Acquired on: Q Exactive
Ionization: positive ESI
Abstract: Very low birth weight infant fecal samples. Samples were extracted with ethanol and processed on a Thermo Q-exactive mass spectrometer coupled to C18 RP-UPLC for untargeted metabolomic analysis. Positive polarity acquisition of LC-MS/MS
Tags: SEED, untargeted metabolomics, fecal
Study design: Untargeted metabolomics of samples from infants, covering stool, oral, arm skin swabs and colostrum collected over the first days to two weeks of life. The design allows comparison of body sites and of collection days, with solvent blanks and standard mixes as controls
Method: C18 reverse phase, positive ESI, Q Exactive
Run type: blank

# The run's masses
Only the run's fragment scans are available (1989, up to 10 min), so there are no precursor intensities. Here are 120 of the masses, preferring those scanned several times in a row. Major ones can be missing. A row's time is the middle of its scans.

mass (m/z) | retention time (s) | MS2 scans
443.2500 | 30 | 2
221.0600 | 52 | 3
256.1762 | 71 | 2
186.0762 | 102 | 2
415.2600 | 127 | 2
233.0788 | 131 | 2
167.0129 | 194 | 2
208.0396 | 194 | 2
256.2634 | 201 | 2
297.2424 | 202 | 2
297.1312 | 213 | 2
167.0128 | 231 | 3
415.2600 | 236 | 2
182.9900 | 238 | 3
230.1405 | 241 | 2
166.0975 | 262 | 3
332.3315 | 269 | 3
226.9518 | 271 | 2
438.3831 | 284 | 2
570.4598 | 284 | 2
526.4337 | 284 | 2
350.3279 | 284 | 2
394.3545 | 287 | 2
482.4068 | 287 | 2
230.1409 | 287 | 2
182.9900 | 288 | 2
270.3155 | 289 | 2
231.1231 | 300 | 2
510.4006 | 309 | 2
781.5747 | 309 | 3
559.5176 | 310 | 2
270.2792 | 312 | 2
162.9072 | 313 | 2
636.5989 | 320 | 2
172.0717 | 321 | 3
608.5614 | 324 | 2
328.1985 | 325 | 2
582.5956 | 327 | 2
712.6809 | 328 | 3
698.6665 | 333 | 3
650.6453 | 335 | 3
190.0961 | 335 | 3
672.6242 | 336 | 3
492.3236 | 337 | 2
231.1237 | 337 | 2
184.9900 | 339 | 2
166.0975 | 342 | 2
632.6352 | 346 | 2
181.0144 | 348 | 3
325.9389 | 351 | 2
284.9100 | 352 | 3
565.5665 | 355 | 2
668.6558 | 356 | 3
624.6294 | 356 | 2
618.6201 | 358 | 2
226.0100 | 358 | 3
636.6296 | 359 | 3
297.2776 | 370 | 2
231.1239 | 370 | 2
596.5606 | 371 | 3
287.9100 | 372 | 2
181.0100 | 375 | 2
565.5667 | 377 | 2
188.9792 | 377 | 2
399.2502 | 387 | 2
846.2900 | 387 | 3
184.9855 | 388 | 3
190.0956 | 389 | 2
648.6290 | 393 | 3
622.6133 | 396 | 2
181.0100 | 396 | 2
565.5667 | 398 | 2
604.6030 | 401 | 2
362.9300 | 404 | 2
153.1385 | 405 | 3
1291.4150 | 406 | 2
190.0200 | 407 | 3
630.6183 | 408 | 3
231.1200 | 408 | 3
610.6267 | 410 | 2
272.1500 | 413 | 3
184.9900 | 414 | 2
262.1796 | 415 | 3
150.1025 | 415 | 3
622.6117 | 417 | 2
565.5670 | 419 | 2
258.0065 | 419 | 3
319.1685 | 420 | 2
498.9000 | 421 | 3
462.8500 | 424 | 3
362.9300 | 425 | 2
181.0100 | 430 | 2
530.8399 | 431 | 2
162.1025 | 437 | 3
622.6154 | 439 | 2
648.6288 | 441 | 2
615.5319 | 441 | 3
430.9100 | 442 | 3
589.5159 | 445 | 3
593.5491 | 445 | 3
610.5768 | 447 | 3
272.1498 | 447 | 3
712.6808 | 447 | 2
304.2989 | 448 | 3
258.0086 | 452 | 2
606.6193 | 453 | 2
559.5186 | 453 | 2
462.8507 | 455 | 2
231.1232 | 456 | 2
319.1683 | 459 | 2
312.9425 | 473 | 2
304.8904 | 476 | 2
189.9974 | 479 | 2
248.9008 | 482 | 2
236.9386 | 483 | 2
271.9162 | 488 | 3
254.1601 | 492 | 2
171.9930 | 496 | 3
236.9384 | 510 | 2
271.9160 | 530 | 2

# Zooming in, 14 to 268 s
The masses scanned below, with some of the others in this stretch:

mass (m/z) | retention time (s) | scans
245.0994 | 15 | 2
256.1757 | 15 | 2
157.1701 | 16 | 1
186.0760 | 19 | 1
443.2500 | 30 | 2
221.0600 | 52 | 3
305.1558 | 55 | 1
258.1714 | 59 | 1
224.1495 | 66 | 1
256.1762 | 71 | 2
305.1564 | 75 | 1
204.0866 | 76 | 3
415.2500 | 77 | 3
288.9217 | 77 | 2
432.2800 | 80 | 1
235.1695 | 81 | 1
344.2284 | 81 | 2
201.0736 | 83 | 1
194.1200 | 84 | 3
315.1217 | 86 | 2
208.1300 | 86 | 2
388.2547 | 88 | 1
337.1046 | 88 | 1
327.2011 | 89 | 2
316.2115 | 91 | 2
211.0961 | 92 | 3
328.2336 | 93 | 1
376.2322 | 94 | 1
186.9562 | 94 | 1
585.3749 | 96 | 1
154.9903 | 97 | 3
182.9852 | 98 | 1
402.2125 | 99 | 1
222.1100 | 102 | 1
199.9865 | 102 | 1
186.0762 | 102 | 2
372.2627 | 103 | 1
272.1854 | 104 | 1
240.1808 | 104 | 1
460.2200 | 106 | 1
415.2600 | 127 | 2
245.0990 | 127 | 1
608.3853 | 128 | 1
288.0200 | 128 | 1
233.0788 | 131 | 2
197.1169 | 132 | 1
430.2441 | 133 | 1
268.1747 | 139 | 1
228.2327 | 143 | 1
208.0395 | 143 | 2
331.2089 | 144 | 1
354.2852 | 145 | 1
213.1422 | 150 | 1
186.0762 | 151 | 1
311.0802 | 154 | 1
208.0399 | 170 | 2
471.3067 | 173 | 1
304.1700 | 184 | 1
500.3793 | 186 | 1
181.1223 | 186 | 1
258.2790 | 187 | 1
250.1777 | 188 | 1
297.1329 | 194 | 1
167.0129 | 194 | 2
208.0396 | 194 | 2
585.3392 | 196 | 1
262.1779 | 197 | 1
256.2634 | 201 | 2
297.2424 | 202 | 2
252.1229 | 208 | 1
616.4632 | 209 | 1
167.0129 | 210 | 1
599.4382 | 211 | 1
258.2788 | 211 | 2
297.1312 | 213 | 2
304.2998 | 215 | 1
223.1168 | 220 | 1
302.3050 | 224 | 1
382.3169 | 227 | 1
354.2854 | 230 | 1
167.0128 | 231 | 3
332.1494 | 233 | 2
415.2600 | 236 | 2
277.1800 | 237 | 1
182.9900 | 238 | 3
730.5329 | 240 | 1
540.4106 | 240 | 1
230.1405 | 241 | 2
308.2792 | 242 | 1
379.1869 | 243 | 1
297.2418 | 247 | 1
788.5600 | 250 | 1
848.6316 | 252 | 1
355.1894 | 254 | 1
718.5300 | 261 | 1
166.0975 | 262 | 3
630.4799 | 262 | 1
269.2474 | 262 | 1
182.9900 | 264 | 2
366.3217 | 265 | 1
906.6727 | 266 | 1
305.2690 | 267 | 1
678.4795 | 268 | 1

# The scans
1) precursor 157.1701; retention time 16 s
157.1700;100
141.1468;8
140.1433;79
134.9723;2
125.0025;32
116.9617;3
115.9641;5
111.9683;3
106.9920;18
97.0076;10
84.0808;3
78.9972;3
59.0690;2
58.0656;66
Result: Composition C9H21N2+; not identified further. Estimated probability 0.98.
Peak formulas, by exact mass: 58.0656 C3H8N+ (loss of C6H13N); 140.1433 C9H18N+ (loss of NH3); 157.1700 precursor
Chance of each structure for C9H20N2 [M+H]+: 4-Amino-2,2,6,6-tetramethylpyridine, CC1(C)CC(N)CC(C)(C)N1 13%; none of these 87%

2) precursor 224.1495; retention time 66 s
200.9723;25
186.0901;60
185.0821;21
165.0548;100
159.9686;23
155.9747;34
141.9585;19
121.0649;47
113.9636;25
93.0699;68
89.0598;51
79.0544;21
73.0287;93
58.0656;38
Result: Small ions: 89.0598 C4H9O2+, 58.0656 C3H8N+. Commonly read as 89.0598 (polyethylene glycol unit), though other structures fit.

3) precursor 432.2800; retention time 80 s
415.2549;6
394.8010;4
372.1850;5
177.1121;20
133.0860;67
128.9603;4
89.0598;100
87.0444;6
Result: Likely Nonaethylene glycol, OCCOCCOCCOCCOCCOCCOCCOCCOCCO (C18H38O10, [M+NH4]+). Estimated probability 0.87.
Peak formulas, by exact mass: 87.0444 C4H7O2+; 89.0598 C4H9O2+ (*CCOCCO); 133.0860 C6H13O3+ (*CCOCCOCCO); 177.1121 C8H17O4+ (*CCOCCOCCOCCO); 415.2549 C18H39O10+ (loss of NH3)
Chance of each structure for C18H38O10 [M+NH4]+: Nonaethylene glycol, OCCOCCOCCOCCOCCOCCOCCOCCOCCO 87%; none of these 13%

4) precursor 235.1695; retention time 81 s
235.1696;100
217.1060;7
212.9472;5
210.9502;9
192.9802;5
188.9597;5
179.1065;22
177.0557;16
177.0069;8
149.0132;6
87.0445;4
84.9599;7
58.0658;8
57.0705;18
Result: [M+H]+ of C15H22O2; a weak lead is 3,5-Ditert-butyl-4-hydroxybenzaldehyde, CC(C)(C)c1cc(C=O)cc(C(C)(C)C)c1O or something close to it.

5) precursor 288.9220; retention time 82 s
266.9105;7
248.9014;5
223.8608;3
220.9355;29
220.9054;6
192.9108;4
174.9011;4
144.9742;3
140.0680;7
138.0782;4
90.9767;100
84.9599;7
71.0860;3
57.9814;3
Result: Likely inorganic or metal-containing ion. Estimated probability 0.80.

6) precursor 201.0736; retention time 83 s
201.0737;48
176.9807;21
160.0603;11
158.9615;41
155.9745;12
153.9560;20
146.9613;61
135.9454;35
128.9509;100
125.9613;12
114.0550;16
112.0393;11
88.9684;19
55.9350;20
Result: No annotation.

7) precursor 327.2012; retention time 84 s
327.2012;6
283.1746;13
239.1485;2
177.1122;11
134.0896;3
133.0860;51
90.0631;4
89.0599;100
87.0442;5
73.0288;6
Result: [M+H]+ of C14H30O8; best candidate, uncertain: heptaethylene glycol, OCCOCCOCCOCCOCCOCCOCCO. Estimated probability 0.59. Likely class: Organooxygen compounds.
Peak formulas, by exact mass: 73.0288 C3H5O2+; 87.0442 C4H7O2+; 89.0599 C4H9O2+; 133.0860 C6H13O3+; 177.1122 C8H17O4+; 283.1746 C12H27O7+ (loss of C2H4O); 327.2012 precursor
Chance of each structure for C14H30O8 [M+H]+: heptaethylene glycol, OCCOCCOCCOCCOCCOCCOCCO 59%; none of these 41%

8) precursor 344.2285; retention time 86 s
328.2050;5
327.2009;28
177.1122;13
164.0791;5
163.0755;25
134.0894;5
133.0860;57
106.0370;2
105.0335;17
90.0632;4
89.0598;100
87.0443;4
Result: Likely heptaethylene glycol, OCCOCCOCCOCCOCCOCCOCCO (C14H30O8, [M+NH4]+). Estimated probability 0.88.
Peak formulas, by exact mass: 87.0443 C4H7O2+; 89.0598 C4H9O2+ (*CCOCCO); 105.0335 C7H5O+; 133.0860 C6H13O3+ (*CCOCCOCCO); 163.0755 C10H11O2+; 177.1122 C8H17O4+ (*CCOCCOCCOCCO); 327.2009 C14H31O8+ (loss of NH3)
Chance of each structure for C14H30O8 [M+NH4]+: heptaethylene glycol, OCCOCCOCCOCCOCCOCCOCCO 88%; none of these 12%

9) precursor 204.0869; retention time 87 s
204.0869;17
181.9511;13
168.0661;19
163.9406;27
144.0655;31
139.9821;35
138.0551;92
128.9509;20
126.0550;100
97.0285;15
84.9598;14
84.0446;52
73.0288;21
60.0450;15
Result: [M+H-H2O]+ of C8H15NO6; a weak lead is N-acetylglucosamine, CC(=O)NC1C(O)OC(CO)C(O)C1O or something close to it. Estimated probability 0.52.
Peak formulas, by exact mass: 60.0450 C2H6NO+; 73.0288 C3H5O2+; 84.0446 C4H6NO+; 97.0285 C5H5O2+; 126.0550 C6H8NO2+ (loss of C2H6O3); 138.0551 C7H8NO2+; 144.0655 C6H10NO3+ (loss of C2H4O2); 168.0661 C8H10NO3+ (loss of 2 H2O); 204.0869 precursor
Chance of each structure: N-acetylglucosamine, CC(=O)NC1C(O)OC(CO)C(O)C1O as [M+H-H2O]+ 10%; N-Acetyl-glucopyranosylamine, CC(=O)NC1OC(CO)C(O)C(O)C1O as [M+H-H2O]+ 8%; CC1=NC2C(O1)OC(CO)C(O)C2O as [M+H]+ 6%; N-Acetyl-D-Mannosamine, CC(=O)NC(C=O)C(O)C(O)C(O)CO as [M+H-H2O]+ 4%; none of these 72%

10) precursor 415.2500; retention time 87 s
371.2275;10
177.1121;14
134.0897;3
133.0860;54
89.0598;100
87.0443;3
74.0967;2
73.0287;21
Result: Candidate ion formulas, none certain: C22H39O5S+ 0.16. Small ions: 89.0598 C4H9O2+, 73.0287 C3H5O2+. Commonly read as 89.0598 (polyethylene glycol unit), though other structures fit.

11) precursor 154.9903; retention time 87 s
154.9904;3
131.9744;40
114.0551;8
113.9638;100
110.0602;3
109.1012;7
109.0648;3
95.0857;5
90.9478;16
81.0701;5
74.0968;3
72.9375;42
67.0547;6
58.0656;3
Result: Likely inorganic or metal-containing ion. Estimated probability 0.80.

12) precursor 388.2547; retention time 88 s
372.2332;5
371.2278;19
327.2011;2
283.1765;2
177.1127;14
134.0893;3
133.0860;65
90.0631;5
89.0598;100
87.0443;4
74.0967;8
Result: Likely Octaethylene glycol, OCCOCCOCCOCCOCCOCCOCCOCCO (C16H34O9, [M+NH4]+). Estimated probability 0.89. Likely class: Organooxygen compounds.
Peak formulas, by exact mass: 87.0443 C4H7O2+; 89.0598 C4H9O2+ (*CCOCCO); 133.0860 C6H13O3+ (*CCOCCOCCO); 177.1127 C8H17O4+ (*CCOCCOCCOCCO); 371.2278 C16H35O9+ (loss of NH3)
Chance of each structure for C16H34O9 [M+NH4]+: Octaethylene glycol, OCCOCCOCCOCCOCCOCCOCCOCCO 89%; none of these 11%

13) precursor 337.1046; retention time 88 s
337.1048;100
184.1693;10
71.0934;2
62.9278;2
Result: Tentative composition C18H18NaO5+.

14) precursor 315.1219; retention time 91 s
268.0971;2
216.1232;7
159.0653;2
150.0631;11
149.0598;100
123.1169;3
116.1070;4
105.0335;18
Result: Likely Diethylene glycol dibenzoate, O=C(OCCOCCOC(=O)c1ccccc1)c1ccccc1 (C18H18O5, [M+H]+). Estimated probability 0.84.
Peak formulas, by exact mass: 105.0335 C7H5O+ benzoyl; 149.0598 C9H9O2+ (*CCOC(=O)c1ccccc1)
Chance of each structure for C18H18O5 [M+H]+: Diethylene glycol dibenzoate, O=C(OCCOCCOC(=O)c1ccccc1)c1ccccc1 84%; none of these 16%

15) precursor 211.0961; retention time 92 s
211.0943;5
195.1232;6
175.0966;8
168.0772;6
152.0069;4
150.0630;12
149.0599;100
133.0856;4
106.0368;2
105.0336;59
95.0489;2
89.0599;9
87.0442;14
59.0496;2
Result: [M+H]+ of C11H14O4; a weak lead is 2-(2-Hydroxyethoxy)ethyl benzoate, O=C(OCCOCCO)c1ccccc1 or something close to it. Estimated probability 0.52. Likely class: Benzene and substituted derivatives.
Peak formulas, by exact mass: 87.0442 C4H7O2+; 89.0599 C4H9O2+; 105.0336 C7H5O+; 149.0599 C9H9O2+ (loss of C2H6O2); 211.0943 precursor
Chance of each structure for C11H14O4 [M+H]+: 2-(2-Hydroxyethoxy)ethyl benzoate, O=C(OCCOCCO)c1ccccc1 43%; none of these 57%

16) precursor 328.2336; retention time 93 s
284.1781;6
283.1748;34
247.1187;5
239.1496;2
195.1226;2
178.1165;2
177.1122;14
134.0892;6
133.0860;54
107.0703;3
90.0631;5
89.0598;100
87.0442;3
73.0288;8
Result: [M+NH4]+ of C14H30O7; best candidate, uncertain: CCOCCOCCOCCOCCOCCOCCO. Estimated probability 0.61. Likely class: Organooxygen compounds.
Peak formulas, by exact mass: 73.0288 C3H5O2+; 89.0598 C4H9O2+; 133.0860 C6H13O3+; 177.1122 C8H17O4+; 283.1748 C12H27O7+ (loss of C2H7N)
Chance of each structure for C14H30O7 [M+NH4]+: CCOCCOCCOCCOCCOCCOCCO 61%; none of these 39%

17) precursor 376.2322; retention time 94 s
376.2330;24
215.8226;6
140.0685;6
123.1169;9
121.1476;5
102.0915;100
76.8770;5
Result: Candidate ion formulas, none certain: C16H35NNaO7+ 0.65; C18H34NO7+ 0.18. The first would be C16H35NO7 as [M+Na]+. Under C16H35NNaO7+: fragment formulas: 140.0685 C5H11NNaO2+, 123.1169 C9H15+, 102.0915 C5H12NO+.

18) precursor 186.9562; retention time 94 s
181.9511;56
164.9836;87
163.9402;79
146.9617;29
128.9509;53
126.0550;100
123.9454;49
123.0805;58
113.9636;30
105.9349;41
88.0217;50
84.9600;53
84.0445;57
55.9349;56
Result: Likely inorganic or metal-containing ion. Estimated probability 0.80.

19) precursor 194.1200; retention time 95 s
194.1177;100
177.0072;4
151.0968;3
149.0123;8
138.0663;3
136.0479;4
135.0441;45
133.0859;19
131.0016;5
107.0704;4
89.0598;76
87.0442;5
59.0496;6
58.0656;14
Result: Likely formula C11H15NO2 ([M+H]+, ion C11H16NO2+). Estimated probability 0.85.
Peak formulas, by exact mass: 58.0656 C3H8N+; 59.0496 C3H7O+; 87.0442 C4H7O2+; 135.0441 C8H7O2+ (loss of C3H9N); 194.1177 precursor

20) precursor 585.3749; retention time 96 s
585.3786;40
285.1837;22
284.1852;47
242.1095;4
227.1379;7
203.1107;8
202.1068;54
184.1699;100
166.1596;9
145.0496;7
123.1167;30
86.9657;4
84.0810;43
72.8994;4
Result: Tentative composition C30H53N2O9+. This scan alone may not settle the call. Estimated probability 0.71.
Peak formulas, by exact mass: 84.0810 C5H10N+; 123.1167 C9H15+; 145.0496 C6H9O4+; 166.1596 C11H20N+; 184.1699 C11H22NO+; 202.1068 C9H16NO4+; 227.1379 C11H19N2O3+; 284.1852 C15H26NO4+; 285.1837 C19H25O2+; 585.3786 precursor
Chance of each structure for C30H52N2O9 [M+H]+: CC1(C)CC(O)CC(C)(C)N1CCOC(=O)CCC(=O)OC1CC(C)(C)N(CCOC(=O)CCC(=O)O)C(C)(C)C1 (in silico) 10%; none of these 90%

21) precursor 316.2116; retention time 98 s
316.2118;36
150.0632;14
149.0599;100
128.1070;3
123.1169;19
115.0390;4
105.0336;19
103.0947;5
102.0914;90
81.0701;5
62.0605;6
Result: Likely formula C16H29NO5 ([M+H]+, ion C16H30NO5+). Estimated probability 0.89.
Peak formulas, by exact mass: 62.0605 C2H8NO+; 81.0701 C6H9+; 102.0914 C5H12NO+; 105.0336 C7H5O+; 123.1169 C9H15+; 149.0599 C9H9O2+; 316.2118 precursor
Chance of each structure for C16H29NO5 [M+H]+: COC(=O)CCC(=O)OCCN1C(C)(C)CC(O)CC1(C)C 21%; COC(=O)CCC(=O)OC1CC(C)(C)N(CCO)C(C)(C)C1 (in silico) 6%; none of these 73%

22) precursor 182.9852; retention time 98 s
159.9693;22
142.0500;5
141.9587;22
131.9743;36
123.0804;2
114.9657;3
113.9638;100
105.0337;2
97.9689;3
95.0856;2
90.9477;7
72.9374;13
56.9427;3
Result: Likely inorganic or metal-containing ion. Estimated probability 0.80.

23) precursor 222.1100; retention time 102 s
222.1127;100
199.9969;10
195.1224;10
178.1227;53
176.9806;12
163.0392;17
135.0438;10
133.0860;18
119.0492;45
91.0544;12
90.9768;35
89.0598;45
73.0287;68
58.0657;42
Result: Likely formula C12H15NO3 ([M+H]+, ion C12H16NO3+). Estimated probability 0.88.
Peak formulas, by exact mass: 58.0657 C3H8N+; 73.0287 C3H5O2+; 91.0544 C7H7+; 119.0492 C8H7O+; 135.0438 C8H7O2+ (loss of C4H9NO); 163.0392 C9H7O3+ (loss of C3H9N); 178.1227 C11H16NO+ (loss of CO2); 222.1127 precursor

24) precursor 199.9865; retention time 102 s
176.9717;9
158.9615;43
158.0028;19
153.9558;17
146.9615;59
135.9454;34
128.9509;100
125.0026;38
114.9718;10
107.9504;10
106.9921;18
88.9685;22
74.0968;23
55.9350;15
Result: Likely inorganic or metal-containing ion. Estimated probability 0.80.

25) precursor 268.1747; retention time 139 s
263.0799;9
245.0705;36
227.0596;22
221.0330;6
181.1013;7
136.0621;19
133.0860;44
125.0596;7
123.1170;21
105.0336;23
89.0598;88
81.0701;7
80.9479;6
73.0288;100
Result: Tentative composition C11H26NO6+. This scan alone may not settle the call. Estimated probability 0.62.
Peak formulas, by exact mass: 73.0288 C3H5O2+; 81.0701 C6H9+; 89.0598 C4H9O2+; 105.0336 C7H5O+; 123.1170 C9H15+; 125.0596 C7H9O2+; 133.0860 C6H13O3+
Chance of each structure for C11H22O6 [M+NH4]+: CCOCCOCCOCCOCCOC=O (in silico) 6%; 3-[2-[2-[2-(2-hydroxyethoxy)ethoxy]ethoxy]ethoxy]propanal, O=CCCOCCOCCOCCOCCO 5%; none of these 89%

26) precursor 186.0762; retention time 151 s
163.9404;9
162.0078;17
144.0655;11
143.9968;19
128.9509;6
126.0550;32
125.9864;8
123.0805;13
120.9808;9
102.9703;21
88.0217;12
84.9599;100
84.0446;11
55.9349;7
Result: Composition C8H12NO4+; not identified further. This ion alone may not settle the call. Much of the strong signal is not assigned to this ion.

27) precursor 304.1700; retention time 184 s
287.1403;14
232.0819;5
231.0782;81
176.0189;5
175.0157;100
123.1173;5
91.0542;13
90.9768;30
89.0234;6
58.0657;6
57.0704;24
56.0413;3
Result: Small ions: 91.0542 C7H7+, 89.0234 C3H5O3+, 58.0657 C3H8N+, 57.0704 C4H9+.

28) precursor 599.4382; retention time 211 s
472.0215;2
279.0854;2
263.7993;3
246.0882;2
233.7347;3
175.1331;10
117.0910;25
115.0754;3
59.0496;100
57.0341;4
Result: Neutral formula C30H62O11 ([M+H]+); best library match PPG (10), SMILES CC(O)COC(C)COC(C)COC(C)COC(C)COC(C)COC(C)COC(C)COC(C)COC(C)CO.
Peak formulas, by exact mass: 57.0341 C3H5O+; 59.0496 C3H7O+; 115.0754 C6H11O2+; 117.0910 C6H13O2+; 175.1331 C9H19O3+

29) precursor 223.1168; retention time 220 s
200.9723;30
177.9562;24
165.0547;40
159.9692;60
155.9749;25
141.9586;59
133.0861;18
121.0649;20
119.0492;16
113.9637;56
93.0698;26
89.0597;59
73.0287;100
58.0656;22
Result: [M+H]+ of C9H18O6; a weak lead is 2-[2-[2-(2-hydroxyethoxy)ethoxy]ethoxy]ethyl formate, O=COCCOCCOCCOCCO or something close to it. Much of the strong signal is not assigned to this ion.

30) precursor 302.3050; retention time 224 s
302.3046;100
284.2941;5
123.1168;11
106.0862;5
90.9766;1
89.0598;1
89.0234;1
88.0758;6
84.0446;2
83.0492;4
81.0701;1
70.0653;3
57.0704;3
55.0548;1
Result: Composition C18H40NO2+; not identified further. Estimated probability 1.00.
Peak formulas, by exact mass: 55.0548 C4H7+; 57.0704 C4H9+; 81.0701 C6H9+; 83.0492 C5H7O+; 123.1168 C9H15+; 284.2941 C18H38NO+ (loss of H2O); 302.3046 precursor

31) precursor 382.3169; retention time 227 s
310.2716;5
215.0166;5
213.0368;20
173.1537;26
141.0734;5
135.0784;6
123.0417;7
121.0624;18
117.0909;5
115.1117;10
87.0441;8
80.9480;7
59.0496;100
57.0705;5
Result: Likely formula C19H40O6 ([M+NH4]+, ion C19H44NO6+). Estimated probability 0.90. Likely class: Organooxygen compounds. This scan alone may not settle the call.
Peak formulas, by exact mass: 57.0705 C4H9+; 59.0496 C3H7O+; 87.0441 C4H7O2+; 115.1117 C7H15O+; 117.0909 C6H13O2+; 173.1537 C10H21O2+
Chance of each structure for C19H40O6 [M+NH4]+: 5,8,11,14-tetramethyl-4,7,10,13,16-pentaoxaicosan-2-ol, CCCCOCC(C)OCC(C)OCC(C)OCC(C)OCC(C)O 19%; CCCCOC(C)COC(C)COC(C)COC(C)COC(C)CO 9%; CC(C)COC(C)COC(C)COC(C)COC(C)COC(C)CO 5%; none of these 67%

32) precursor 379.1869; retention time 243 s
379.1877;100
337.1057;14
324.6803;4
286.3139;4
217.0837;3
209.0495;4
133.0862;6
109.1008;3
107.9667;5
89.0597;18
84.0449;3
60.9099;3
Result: Small ions: 133.0862 C6H13O3+, 109.1008 C8H13+, 89.0597 C4H9O2+, 84.0449 C4H6NO+. Commonly read as 133.0862 (polyethylene glycol unit), 89.0597 (polyethylene glycol unit), 84.0449 (glutamate or glutamine fragment), though other structures fit.

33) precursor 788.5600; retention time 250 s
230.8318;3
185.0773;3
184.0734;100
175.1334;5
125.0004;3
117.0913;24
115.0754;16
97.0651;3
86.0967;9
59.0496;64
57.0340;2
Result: ether phosphatidylcholine; PC O-38:8; C46H78NO7P; [M+H]+. Sum composition; the individual chains are not resolved.
Peak formulas, by exact mass: 59.0496 C3H7O+; 86.0967 C5H12N+; 115.0754 C6H11O2+; 117.0913 C6H13O2+; 175.1334 C9H19O3+; 184.0734 C5H15NO4P+

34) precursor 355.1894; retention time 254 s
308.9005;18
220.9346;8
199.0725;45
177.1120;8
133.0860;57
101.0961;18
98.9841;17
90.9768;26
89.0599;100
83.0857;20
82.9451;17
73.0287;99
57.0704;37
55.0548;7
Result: Small ions: 89.0599 C4H9O2+, 83.0857 C6H11+, 73.0287 C3H5O2+, 57.0704 C4H9+, 55.0548 C4H7+. Commonly read as 89.0599 (polyethylene glycol unit), though other structures fit.

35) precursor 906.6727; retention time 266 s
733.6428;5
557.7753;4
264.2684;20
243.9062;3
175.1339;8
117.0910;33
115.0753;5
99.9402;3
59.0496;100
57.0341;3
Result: Composition C45H96NO16+; not identified further. Estimated probability 0.96. Likely class: Organooxygen compounds.
Peak formulas, by exact mass: 59.0496 C3H7O+; 115.0753 C6H11O2+; 117.0910 C6H13O2+; 175.1339 C9H19O3+; 264.2684 C18H34N+

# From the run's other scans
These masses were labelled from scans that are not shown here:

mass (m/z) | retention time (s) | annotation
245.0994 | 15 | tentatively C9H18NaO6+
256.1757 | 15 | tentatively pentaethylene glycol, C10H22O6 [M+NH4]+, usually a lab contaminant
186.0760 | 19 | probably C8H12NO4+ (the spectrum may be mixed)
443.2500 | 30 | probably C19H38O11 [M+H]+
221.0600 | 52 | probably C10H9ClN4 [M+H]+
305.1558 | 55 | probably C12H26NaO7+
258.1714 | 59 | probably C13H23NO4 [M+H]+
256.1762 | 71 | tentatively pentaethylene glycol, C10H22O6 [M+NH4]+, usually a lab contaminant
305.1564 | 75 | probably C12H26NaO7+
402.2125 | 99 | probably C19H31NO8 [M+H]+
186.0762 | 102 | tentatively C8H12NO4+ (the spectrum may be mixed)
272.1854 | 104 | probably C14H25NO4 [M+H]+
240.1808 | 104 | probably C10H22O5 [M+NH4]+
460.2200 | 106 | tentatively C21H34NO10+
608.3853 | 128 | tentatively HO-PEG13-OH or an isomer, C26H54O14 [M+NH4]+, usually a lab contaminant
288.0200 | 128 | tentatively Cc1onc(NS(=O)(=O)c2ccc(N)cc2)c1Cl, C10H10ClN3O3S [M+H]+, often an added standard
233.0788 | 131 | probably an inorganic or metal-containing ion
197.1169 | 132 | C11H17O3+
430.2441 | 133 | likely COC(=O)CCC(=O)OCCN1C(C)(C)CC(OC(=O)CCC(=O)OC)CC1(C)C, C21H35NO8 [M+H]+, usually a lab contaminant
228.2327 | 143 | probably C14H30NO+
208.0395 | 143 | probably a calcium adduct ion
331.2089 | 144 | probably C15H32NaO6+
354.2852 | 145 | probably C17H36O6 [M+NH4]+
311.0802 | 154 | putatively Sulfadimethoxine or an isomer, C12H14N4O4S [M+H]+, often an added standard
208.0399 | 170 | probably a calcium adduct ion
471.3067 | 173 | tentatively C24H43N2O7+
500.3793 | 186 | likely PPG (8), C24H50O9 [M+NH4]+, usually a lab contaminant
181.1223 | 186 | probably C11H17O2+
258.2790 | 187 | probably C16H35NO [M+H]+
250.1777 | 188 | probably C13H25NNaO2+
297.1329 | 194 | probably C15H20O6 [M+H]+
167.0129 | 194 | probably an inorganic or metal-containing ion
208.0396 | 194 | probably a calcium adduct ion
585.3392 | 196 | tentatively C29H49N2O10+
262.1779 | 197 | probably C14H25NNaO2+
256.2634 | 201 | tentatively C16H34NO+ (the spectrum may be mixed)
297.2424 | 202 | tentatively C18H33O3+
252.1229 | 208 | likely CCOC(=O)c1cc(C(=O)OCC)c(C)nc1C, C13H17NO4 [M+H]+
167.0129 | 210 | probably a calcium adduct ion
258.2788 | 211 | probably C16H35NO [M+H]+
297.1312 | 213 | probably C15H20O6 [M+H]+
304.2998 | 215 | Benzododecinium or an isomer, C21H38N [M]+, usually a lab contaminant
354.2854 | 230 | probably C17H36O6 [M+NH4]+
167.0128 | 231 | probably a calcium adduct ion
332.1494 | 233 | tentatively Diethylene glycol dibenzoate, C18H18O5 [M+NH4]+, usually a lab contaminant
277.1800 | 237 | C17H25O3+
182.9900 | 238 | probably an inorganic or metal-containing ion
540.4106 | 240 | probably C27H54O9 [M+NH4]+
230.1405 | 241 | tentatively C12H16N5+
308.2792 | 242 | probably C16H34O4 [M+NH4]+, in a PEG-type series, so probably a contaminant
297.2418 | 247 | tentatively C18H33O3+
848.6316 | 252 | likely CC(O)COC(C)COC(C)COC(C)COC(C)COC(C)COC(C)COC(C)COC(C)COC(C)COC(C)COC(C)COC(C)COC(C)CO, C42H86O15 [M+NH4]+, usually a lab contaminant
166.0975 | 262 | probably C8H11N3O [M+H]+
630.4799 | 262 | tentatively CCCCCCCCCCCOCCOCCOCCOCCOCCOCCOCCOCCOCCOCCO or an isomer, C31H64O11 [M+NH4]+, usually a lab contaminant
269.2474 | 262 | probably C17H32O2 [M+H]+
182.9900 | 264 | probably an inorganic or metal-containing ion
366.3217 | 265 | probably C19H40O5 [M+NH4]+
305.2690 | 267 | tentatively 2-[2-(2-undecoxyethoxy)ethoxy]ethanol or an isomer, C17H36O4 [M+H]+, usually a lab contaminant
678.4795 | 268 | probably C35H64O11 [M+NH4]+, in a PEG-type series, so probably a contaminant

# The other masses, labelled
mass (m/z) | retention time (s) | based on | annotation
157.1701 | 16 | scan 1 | C9H21N2+
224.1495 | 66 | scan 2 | not assigned
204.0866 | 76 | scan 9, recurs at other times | tentatively N-acetylglucosamine or an isomer, C8H15NO6 [M+H-H2O]+ (perhaps background, or a peak's tail)
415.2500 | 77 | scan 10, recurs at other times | not assigned (perhaps background, or a peak's tail)
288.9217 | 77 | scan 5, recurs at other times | probably an inorganic or metal-containing ion (perhaps background, or a peak's tail)
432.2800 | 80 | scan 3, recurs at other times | likely Nonaethylene glycol, C18H38O10 [M+NH4]+, usually a lab contaminant (perhaps background, or a peak's tail)
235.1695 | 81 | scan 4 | tentatively 3,5-Ditert-butyl-4-hydroxybenzaldehyde or an isomer, C15H22O2 [M+H]+, usually a lab contaminant
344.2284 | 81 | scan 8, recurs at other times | likely heptaethylene glycol, C14H30O8 [M+NH4]+, usually a lab contaminant (perhaps background, or a peak's tail)
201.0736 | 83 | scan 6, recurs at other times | not assigned (perhaps background, or a peak's tail)
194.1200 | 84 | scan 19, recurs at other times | probably C11H15NO2 [M+H]+ (perhaps background, or a peak's tail)
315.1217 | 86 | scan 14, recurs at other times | likely Diethylene glycol dibenzoate, C18H18O5 [M+H]+, usually a lab contaminant (perhaps background, or a peak's tail)
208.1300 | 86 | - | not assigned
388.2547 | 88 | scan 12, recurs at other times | likely Octaethylene glycol, C16H34O9 [M+NH4]+, usually a lab contaminant (perhaps background, or a peak's tail)
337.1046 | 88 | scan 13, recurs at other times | tentatively C18H18NaO5+ (perhaps background, or a peak's tail)
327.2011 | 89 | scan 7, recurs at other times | tentatively heptaethylene glycol, C14H30O8 [M+H]+, usually a lab contaminant (perhaps background, or a peak's tail)
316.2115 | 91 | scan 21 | probably C16H29NO5 [M+H]+
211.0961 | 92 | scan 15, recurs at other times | tentatively 2-(2-Hydroxyethoxy)ethyl benzoate or an isomer, C11H14O4 [M+H]+, usually a lab contaminant (perhaps background, or a peak's tail)
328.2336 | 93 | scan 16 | tentatively CCOCCOCCOCCOCCOCCOCCO, C14H30O7 [M+NH4]+, usually a lab contaminant
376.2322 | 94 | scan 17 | not assigned
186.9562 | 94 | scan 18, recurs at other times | probably an inorganic or metal-containing ion (perhaps background, or a peak's tail)
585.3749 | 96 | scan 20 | tentatively C30H53N2O9+
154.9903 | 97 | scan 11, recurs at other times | probably an inorganic or metal-containing ion (perhaps background, or a peak's tail)
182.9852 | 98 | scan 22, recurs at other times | probably an inorganic or metal-containing ion (perhaps background, or a peak's tail)
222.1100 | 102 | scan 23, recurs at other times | probably C12H15NO3 [M+H]+ (perhaps background, or a peak's tail)
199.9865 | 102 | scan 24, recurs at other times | probably an inorganic or metal-containing ion (perhaps background, or a peak's tail)
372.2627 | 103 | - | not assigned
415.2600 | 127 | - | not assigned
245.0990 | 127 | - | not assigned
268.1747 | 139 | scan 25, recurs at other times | tentatively C11H26NO6+ (perhaps background, or a peak's tail)
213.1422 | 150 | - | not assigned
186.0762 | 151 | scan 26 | probably C8H12NO4+ (the spectrum may be mixed)
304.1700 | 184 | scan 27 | not assigned
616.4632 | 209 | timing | probably [M+NH4]+ of the molecule that gives 599.4382 (putatively PPG (10)), usually a lab contaminant
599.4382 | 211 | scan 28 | putatively PPG (10), C30H62O11 [M+H]+, usually a lab contaminant
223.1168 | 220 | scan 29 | tentatively 2-[2-[2-(2-hydroxyethoxy)ethoxy]ethoxy]ethyl formate or an isomer, C9H18O6 [M+H]+ (the spectrum may be mixed), usually a lab contaminant
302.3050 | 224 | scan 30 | C18H40NO2+
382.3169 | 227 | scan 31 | probably C19H40O6 [M+NH4]+
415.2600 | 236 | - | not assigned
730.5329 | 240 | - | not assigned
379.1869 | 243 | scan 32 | not assigned
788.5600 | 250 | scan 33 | PC O-38:8, C46H78NO7P [M+H]+
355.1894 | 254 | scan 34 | not assigned
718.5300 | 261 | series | likely a PEG-type polymer or detergent, in a series 44.026 Da apart in neutral mass
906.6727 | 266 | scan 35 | C45H96NO16+

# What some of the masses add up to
- At 211 s, 2 masses probably come from one molecule, putatively PPG (10) (C30H62O11), usually a lab contaminant: 599.4382 [M+H]+ and 616.4632 [M+NH4]+.